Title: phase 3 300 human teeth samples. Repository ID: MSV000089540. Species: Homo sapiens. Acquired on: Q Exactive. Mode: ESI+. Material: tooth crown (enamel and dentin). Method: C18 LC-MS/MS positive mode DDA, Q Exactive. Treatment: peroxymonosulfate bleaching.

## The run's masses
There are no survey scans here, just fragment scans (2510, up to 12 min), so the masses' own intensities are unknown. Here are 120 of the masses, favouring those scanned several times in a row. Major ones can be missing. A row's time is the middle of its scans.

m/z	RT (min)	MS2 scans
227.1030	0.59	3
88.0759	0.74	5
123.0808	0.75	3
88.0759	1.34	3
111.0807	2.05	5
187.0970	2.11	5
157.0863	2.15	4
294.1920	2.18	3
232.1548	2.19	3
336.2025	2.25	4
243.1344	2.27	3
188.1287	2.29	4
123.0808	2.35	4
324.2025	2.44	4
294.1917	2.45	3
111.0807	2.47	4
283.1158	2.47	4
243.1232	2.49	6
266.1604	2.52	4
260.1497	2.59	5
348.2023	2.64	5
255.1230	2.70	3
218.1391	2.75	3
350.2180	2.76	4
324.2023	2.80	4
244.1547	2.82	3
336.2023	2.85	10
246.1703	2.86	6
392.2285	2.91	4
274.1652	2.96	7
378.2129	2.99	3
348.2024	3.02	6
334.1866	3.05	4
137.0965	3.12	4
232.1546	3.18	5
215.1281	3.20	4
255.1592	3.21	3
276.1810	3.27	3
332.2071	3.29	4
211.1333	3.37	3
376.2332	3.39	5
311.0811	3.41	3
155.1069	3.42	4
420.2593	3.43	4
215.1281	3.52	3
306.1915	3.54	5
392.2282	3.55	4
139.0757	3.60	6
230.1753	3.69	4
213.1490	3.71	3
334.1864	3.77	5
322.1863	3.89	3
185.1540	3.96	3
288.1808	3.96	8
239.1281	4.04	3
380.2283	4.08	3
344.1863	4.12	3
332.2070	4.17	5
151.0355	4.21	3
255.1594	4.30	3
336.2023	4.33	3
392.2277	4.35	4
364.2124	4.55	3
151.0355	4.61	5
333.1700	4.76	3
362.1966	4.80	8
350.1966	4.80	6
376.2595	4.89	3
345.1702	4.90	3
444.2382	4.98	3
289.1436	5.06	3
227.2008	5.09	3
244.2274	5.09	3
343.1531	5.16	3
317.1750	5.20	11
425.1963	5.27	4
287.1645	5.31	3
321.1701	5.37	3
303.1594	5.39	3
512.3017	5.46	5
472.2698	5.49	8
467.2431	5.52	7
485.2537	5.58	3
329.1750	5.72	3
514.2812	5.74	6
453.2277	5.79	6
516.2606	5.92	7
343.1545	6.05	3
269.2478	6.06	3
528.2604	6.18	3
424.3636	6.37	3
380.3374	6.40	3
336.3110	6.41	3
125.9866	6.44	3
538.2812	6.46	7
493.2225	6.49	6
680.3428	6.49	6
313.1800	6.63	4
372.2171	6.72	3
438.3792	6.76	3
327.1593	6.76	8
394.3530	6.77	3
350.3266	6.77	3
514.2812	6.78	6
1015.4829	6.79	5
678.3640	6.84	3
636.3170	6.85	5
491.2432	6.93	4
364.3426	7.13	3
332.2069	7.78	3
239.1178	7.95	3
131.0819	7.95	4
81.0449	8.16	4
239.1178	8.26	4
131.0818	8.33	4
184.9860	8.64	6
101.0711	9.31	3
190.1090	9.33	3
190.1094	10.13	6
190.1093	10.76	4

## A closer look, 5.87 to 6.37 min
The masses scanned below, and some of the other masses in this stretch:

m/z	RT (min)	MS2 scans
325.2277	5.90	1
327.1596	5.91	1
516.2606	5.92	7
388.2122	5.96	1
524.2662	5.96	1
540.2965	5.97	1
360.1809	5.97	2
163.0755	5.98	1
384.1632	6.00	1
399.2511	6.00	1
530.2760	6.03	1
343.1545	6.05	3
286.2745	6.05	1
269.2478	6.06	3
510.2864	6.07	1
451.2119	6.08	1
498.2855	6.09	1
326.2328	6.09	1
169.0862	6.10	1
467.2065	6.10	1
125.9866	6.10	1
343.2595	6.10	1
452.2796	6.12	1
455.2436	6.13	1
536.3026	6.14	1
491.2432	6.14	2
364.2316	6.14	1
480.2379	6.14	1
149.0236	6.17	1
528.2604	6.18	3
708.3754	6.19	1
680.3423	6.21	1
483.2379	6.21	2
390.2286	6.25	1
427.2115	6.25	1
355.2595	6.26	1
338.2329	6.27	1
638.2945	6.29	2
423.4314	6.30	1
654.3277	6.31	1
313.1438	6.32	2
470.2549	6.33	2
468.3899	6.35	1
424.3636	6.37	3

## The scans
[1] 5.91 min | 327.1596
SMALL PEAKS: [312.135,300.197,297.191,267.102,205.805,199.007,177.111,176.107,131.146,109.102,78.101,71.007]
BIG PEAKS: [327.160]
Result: Tentative composition C20H23O4+. This scan alone may not settle the call.

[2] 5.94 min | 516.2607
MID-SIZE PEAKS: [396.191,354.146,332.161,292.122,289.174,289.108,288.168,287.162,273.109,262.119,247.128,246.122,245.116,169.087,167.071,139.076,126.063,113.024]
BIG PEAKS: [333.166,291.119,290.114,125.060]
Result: Small ions: 139.076 C8H11O2+, 125.060 C7H9O2+, 113.024 C5H5O3+. Formula: undetermined. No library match.

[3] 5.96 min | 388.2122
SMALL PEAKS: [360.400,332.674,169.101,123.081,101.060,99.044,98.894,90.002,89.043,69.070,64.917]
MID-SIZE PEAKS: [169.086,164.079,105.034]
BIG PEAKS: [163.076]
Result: Tentative composition C22H30NO5+.
Peak assignments:
  69.070: C5H9+
  99.044: C5H7O2+
  101.060: C5H9O2+
  105.034: C7H5O+
  163.076: C10H11O2+
  169.086: C9H13O3+
  169.101: C13H13+

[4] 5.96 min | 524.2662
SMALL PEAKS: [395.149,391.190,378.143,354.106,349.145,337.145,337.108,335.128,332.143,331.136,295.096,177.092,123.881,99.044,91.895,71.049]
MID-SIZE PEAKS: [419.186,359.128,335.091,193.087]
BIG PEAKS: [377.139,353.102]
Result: Small ions: 99.044 C5H7O2+, 71.049 C4H7O+. Formula: undetermined. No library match.

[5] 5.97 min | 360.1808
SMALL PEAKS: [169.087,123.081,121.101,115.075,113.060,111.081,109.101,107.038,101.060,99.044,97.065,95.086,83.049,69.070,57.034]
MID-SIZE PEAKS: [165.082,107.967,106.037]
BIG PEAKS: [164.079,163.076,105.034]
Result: [M+NH4]+ of C20H22O5; probably Di(propylene glycol) dibenzoate, CC(COCC(C)OC(=O)c1ccccc1)OC(=O)c1ccccc1 or a near isomer. Some main peaks are unassigned, so the spectrum may be mixed.

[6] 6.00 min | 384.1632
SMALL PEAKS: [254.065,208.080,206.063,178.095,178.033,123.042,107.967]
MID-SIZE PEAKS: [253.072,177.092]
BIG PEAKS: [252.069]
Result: Ion C22H26NO3S+, likely [M+H]+ of C22H25NO3S; structure open.
Peak assignments:
  177.092: C11H13O2+
  252.069: C12H14NO3S+
  254.065: C15H12NOS+

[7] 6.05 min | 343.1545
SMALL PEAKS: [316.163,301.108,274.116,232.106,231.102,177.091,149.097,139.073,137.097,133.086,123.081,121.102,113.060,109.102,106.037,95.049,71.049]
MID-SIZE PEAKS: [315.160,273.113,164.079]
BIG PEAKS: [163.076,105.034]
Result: Appears at about the same time as scan 5, and together they fit one molecule, C20H22O5, as [M+NH4]+ there and [M+H]+ here. Tentatively Di(propylene glycol) dibenzoate, CC(COCC(C)OC(=O)c1ccccc1)OC(=O)c1ccccc1 (C20H22O5, [M+H]+). Class: Benzene and substituted derivatives.
Peak assignments:
  105.034: C7H5O+
  163.076: C10H11O2+
  177.091: C11H13O2+
  231.102: C14H15O3+
  273.113: C16H17O4+ loss of C4H6O
  315.160: C19H23O4+ loss of CO
Structure candidates for C20H22O5 [M+H]+, most likely first:
  Di(propylene glycol) dibenzoate, CC(COCC(C)OC(=O)c1ccccc1)OC(=O)c1ccccc1 (0.59)
  2-(2-benzoyloxypropoxy)propyl benzoate, CC(COC(=O)c1ccccc1)OCC(C)OC(=O)c1ccccc1 (0.11)
  3-(3-benzoyloxypropoxy)propyl benzoate, O=C(OCCCOCCCOC(=O)c1ccccc1)c1ccccc1 (0.10)
  2-(1-benzoyloxypropan-2-yloxy)propyl benzoate, CC(COC(=O)c1ccccc1)OC(C)COC(=O)c1ccccc1 (0.09)
  none of these (0.11)

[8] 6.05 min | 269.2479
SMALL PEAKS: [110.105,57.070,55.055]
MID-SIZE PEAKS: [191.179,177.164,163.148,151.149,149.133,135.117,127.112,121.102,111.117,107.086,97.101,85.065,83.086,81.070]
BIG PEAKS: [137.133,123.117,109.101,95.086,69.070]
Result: Ion C17H33O2+, likely [M+H]+ of C17H32O2; structure open.
Peak assignments:
  55.055: C4H7+
  57.070: C4H9+
  69.070: C5H9+
  81.070: C6H9+
  83.086: C6H11+
  85.065: C5H9O+
  95.086: C7H11+
  97.101: C7H13+
  107.086: C8H11+
  109.101: C8H13+
  111.117: C8H15+
  121.102: C9H13+
  123.117: C9H15+
  127.112: C8H15O+
  135.117: C10H15+
  137.133: C10H17+
  151.149: C11H19+
  191.179: C14H23+
Structure candidates for C17H32O2 [M+H]+, most likely first:
  CC(O)CC1C(C)(O)CCC2C(C)(C)CCCC21C (0.16)
  none of these (0.84)

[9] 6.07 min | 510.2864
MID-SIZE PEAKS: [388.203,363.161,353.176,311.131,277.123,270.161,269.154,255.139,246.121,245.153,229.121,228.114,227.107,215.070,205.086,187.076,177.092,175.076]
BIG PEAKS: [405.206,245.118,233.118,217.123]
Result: Formula: undetermined. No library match.

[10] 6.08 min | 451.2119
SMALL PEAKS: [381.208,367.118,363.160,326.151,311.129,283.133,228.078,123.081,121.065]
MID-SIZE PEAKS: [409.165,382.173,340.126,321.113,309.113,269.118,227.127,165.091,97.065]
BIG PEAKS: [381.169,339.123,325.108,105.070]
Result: Tentative composition C27H31O6+.
Peak assignments:
  97.065: C6H9O+
  105.070: C8H9+
  121.065: C8H9O+
  165.091: C10H13O2+
  269.118: C17H17O3+
  283.133: C18H19O3+
  309.113: C19H17O4+
  311.129: C19H19O4+
  321.113: C20H17O4+
  325.108: C19H17O5+
  339.123: C20H19O5+
  363.160: C23H23O4+ loss of C4H8O2
  367.118: C21H19O6+ loss of C6H12
  381.208: C24H29O4+ loss of C3H2O2
  409.165: C24H25O6+ loss of C3H6

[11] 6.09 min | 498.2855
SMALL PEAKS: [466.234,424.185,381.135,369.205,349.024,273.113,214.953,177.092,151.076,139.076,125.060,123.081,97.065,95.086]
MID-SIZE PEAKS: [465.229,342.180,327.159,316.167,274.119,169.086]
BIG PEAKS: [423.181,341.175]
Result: Small ions: 151.076 C9H11O2+, 139.076 C8H11O2+, 125.060 C7H9O2+, 97.065 C6H9O+, 95.086 C7H11+. Formula: undetermined. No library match.

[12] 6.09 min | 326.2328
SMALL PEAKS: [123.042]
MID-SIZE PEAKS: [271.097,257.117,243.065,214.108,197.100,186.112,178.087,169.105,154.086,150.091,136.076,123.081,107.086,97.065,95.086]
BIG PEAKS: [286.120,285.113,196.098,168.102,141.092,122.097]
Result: Ion C18H32NO4+, likely [M+H]+ of C18H31NO4; structure open.
Peak assignments:
  95.086: C7H11+
  97.065: C6H9O+
  107.086: C8H11+
  122.097: C8H12N+
  136.076: C8H10NO+
  141.092: C8H13O2+
  150.091: C9H12NO+
  154.086: C8H12NO2+
  168.102: C9H14NO2+
  178.087: C10H12NO2+
  186.112: C9H16NO3+
  196.098: C10H14NO3+
  214.108: C10H16NO4+

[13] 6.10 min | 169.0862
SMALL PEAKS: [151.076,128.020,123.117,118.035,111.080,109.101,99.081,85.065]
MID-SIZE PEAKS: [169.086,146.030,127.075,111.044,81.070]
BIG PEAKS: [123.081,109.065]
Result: Composition C9H13O3+; not identified further.
Peak assignments:
  81.070: C6H9+ loss of C3H4O3
  85.065: C5H9O+ loss of C4H4O2
  99.081: C6H11O+ loss of C3H2O2
  109.065: C7H9O+ loss of C2H4O2
  111.044: C6H7O2+ loss of C3H6O
  111.080: C7H11O+ loss of C2H2O2
  127.075: C7H11O2+ loss of C2H2O
  151.076: C9H11O2+ loss of H2O
  169.086: C9H13O3+ precursor

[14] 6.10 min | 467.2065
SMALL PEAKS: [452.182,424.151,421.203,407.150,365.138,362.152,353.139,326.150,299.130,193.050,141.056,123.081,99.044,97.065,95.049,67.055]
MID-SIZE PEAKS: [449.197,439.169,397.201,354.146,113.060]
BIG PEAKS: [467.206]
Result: Tentative composition C27H31O7+.
Peak assignments:
  67.055: C5H7+
  95.049: C6H7O+
  97.065: C6H9O+
  99.044: C5H7O2+
  113.060: C6H9O2+
  141.056: C7H9O3+
  193.050: C10H9O4+
  353.139: C21H21O5+
  362.152: C23H22O4+•
  365.138: C22H21O5+
  397.201: C24H29O5+ loss of C3H2O2
  407.150: C24H23O6+ loss of C3H8O
  421.203: C26H29O5+ loss of CH2O2
  449.197: C27H29O6+ loss of H2O
  467.206: C27H31O7+ precursor

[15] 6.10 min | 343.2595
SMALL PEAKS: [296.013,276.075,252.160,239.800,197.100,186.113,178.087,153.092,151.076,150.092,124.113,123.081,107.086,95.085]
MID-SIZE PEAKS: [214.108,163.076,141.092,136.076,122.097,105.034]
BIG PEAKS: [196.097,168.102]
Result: Appears at about the same time as scan 12, and the two masses fit one molecule, C18H31NO4, as [M+H]+ there and [M+NH4]+ here. The ion is then C18H35N2O4+.
Peak assignments:
  95.085: C7H11+
  105.034: C7H5O+
  107.086: C8H11+
  122.097: C8H12N+
  136.076: C8H10NO+
  141.092: C8H13O2+
  150.092: C9H12NO+
  163.076: C10H11O2+
  168.102: C9H14NO2+
  178.087: C10H12NO2+
  186.113: C9H16NO3+
  214.108: C10H16NO4+

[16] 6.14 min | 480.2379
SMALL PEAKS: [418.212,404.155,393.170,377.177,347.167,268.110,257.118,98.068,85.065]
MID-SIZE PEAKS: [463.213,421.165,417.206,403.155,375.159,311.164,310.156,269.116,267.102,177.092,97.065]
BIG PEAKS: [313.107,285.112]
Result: Ion C28H34NO6+, likely [M+NH4]+ of C28H30O6; structure open.
Peak assignments:
  85.065: C5H9O+
  97.065: C6H9O+
  177.092: C11H13O2+
  257.118: C16H17O3+
  267.102: C17H15O3+
  285.112: C17H17O4+
  311.164: C20H23O3+
  313.107: C18H17O5+
  375.159: C24H23O4+
  377.177: C24H25O4+
  393.170: C24H25O5+ loss of C4H9NO
  403.155: C25H23O5+
  417.206: C27H29O4+ loss of CH5NO2
  421.165: C25H25O6+ loss of C3H9N
  463.213: C28H31O6+ loss of NH3

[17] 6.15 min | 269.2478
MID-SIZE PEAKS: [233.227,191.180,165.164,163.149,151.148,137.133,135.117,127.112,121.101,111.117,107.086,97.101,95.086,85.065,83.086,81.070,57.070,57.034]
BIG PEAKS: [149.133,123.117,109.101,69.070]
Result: Ion C17H33O2+, likely [M+H]+ of C17H32O2; structure open.
Peak assignments:
  57.034: C3H5O+
  57.070: C4H9+
  69.070: C5H9+
  81.070: C6H9+
  83.086: C6H11+
  85.065: C5H9O+
  95.086: C7H11+
  97.101: C7H13+
  107.086: C8H11+
  109.101: C8H13+
  111.117: C8H15+
  121.101: C9H13+
  123.117: C9H15+
  127.112: C8H15O+
  135.117: C10H15+
  137.133: C10H17+
  151.148: C11H19+
  165.164: C12H21+
  191.180: C14H23+
  233.227: C17H29+ loss of 2 H2O
Structure candidates for C17H32O2 [M+H]+, most likely first:
  CC(O)CC1C(C)(O)CCC2C(C)(C)CCCC21C (0.16)
  none of these (0.84)

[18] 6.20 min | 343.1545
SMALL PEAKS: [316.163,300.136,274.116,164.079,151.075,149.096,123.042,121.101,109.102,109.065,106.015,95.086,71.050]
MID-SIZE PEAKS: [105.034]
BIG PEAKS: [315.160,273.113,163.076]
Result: This mass peaks at the same time as that of scan 5, and the two masses fit one molecule, C20H22O5, as [M+NH4]+ there and [M+H]+ here. That would make the ion C20H23O5+.
Peak assignments:
  71.050: C4H7O+
  105.034: C7H5O+
  163.076: C10H11O2+
  273.113: C16H17O4+ loss of C4H6O
  315.160: C19H23O4+ loss of CO

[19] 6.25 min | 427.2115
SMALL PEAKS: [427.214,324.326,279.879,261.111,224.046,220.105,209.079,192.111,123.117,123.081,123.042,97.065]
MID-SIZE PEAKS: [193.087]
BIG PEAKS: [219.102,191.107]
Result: Composition C25H31O6+; not identified further.
Peak assignments:
  191.107: C12H15O2+
  193.087: C11H13O3+
  219.102: C13H15O3+
  427.214: C25H31O6+ precursor

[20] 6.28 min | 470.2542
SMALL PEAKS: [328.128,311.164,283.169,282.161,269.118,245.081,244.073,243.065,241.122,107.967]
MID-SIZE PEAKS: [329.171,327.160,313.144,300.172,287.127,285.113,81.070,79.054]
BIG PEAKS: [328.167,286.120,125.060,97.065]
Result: Ion C27H36NO6+, likely [M+NH4]+ of C27H32O6; structure open.
Peak assignments:
  79.054: C6H7+
  81.070: C6H9+
  97.065: C6H9O+
  125.060: C7H9O2+
  241.122: C16H17O2+
  243.065: C14H11O4+
  245.081: C14H13O4+
  269.118: C17H17O3+
  283.169: C19H23O2+
  285.113: C17H17O4+
  286.120: C17H18O4+•
  300.172: C19H24O3+•
  311.164: C20H23O3+
  313.144: C19H21O4+
  327.160: C20H23O4+
  328.167: C20H24O4+•

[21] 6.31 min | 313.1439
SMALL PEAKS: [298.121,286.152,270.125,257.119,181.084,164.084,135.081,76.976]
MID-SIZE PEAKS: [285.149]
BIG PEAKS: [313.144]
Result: Composition C19H21O4+; not identified further.
Peak assignments:
  135.081: C9H11O+
  257.119: C16H17O3+ loss of C3H4O
  270.125: C17H18O3+•
  285.149: C18H21O3+ loss of CO
  298.121: C18H18O4+•
  313.144: C19H21O4+ precursor

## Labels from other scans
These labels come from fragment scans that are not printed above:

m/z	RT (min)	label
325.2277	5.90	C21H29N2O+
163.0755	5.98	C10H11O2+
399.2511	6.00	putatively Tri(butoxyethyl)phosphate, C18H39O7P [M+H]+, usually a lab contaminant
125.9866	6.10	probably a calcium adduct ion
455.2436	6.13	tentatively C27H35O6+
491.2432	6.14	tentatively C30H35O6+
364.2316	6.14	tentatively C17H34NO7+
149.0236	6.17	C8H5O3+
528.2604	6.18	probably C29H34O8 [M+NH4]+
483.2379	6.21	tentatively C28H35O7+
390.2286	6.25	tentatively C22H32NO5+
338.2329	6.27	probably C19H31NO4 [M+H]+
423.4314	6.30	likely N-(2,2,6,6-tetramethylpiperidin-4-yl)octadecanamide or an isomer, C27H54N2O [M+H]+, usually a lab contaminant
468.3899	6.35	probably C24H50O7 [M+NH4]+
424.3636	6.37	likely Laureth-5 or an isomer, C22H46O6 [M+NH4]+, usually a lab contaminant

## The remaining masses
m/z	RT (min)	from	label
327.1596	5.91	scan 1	tentatively C20H23O4+
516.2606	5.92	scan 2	unknown
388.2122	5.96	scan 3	tentatively C22H30NO5+
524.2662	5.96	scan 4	unknown
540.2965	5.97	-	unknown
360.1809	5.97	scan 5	likely Di(propylene glycol) dibenzoate or an isomer, C20H22O5 [M+NH4]+ (the spectrum may be mixed), usually a lab contaminant
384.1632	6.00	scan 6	probably C22H25NO3S [M+H]+
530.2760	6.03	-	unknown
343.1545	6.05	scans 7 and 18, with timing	probably [M+H]+ of the molecule that gives 360.1809 (likely Di(propylene glycol) dibenzoate or an isomer), usually a lab contaminant
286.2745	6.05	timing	probably [M+NH4]+ of the molecule that gives 269.2478 (C17H32O2)
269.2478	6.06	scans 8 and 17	probably C17H32O2 [M+H]+
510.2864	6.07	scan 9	unknown
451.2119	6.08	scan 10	tentatively C27H31O6+
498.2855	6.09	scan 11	unknown
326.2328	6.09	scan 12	probably C18H31NO4 [M+H]+
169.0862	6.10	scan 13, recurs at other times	C9H13O3+ (perhaps background, or a peak's tail)
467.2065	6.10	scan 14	tentatively C27H31O7+
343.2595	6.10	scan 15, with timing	probably [M+NH4]+ of the molecule that gives 326.2328 (C18H31NO4)
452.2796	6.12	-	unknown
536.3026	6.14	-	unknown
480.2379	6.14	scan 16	probably C28H30O6 [M+NH4]+
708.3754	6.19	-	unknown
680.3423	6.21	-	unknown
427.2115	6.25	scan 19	C25H31O6+
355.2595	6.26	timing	probably [M+NH4]+ of the molecule that gives 338.2329 (C19H31NO4)
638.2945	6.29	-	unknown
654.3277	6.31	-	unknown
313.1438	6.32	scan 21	C19H21O4+
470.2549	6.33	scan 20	probably C27H32O6 [M+NH4]+

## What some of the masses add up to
- At 5.97 min, 2 masses probably come from one molecule, likely Di(propylene glycol) dibenzoate or an isomer (C20H22O5), usually a lab contaminant: 360.1809 [M+NH4]+ and 343.1545 [M+H]+.
- At 6.06 min, 2 masses probably come from one molecule, C17H32O2: 269.2478 [M+H]+ and 286.2745 [M+NH4]+.
- At 6.09 min, 2 masses probably come from one molecule, C18H31NO4: 326.2328 [M+H]+ and 343.2595 [M+NH4]+.
- At 6.27 min, 2 masses probably come from one molecule, C19H31NO4: 338.2329 [M+H]+ and 355.2595 [M+NH4]+.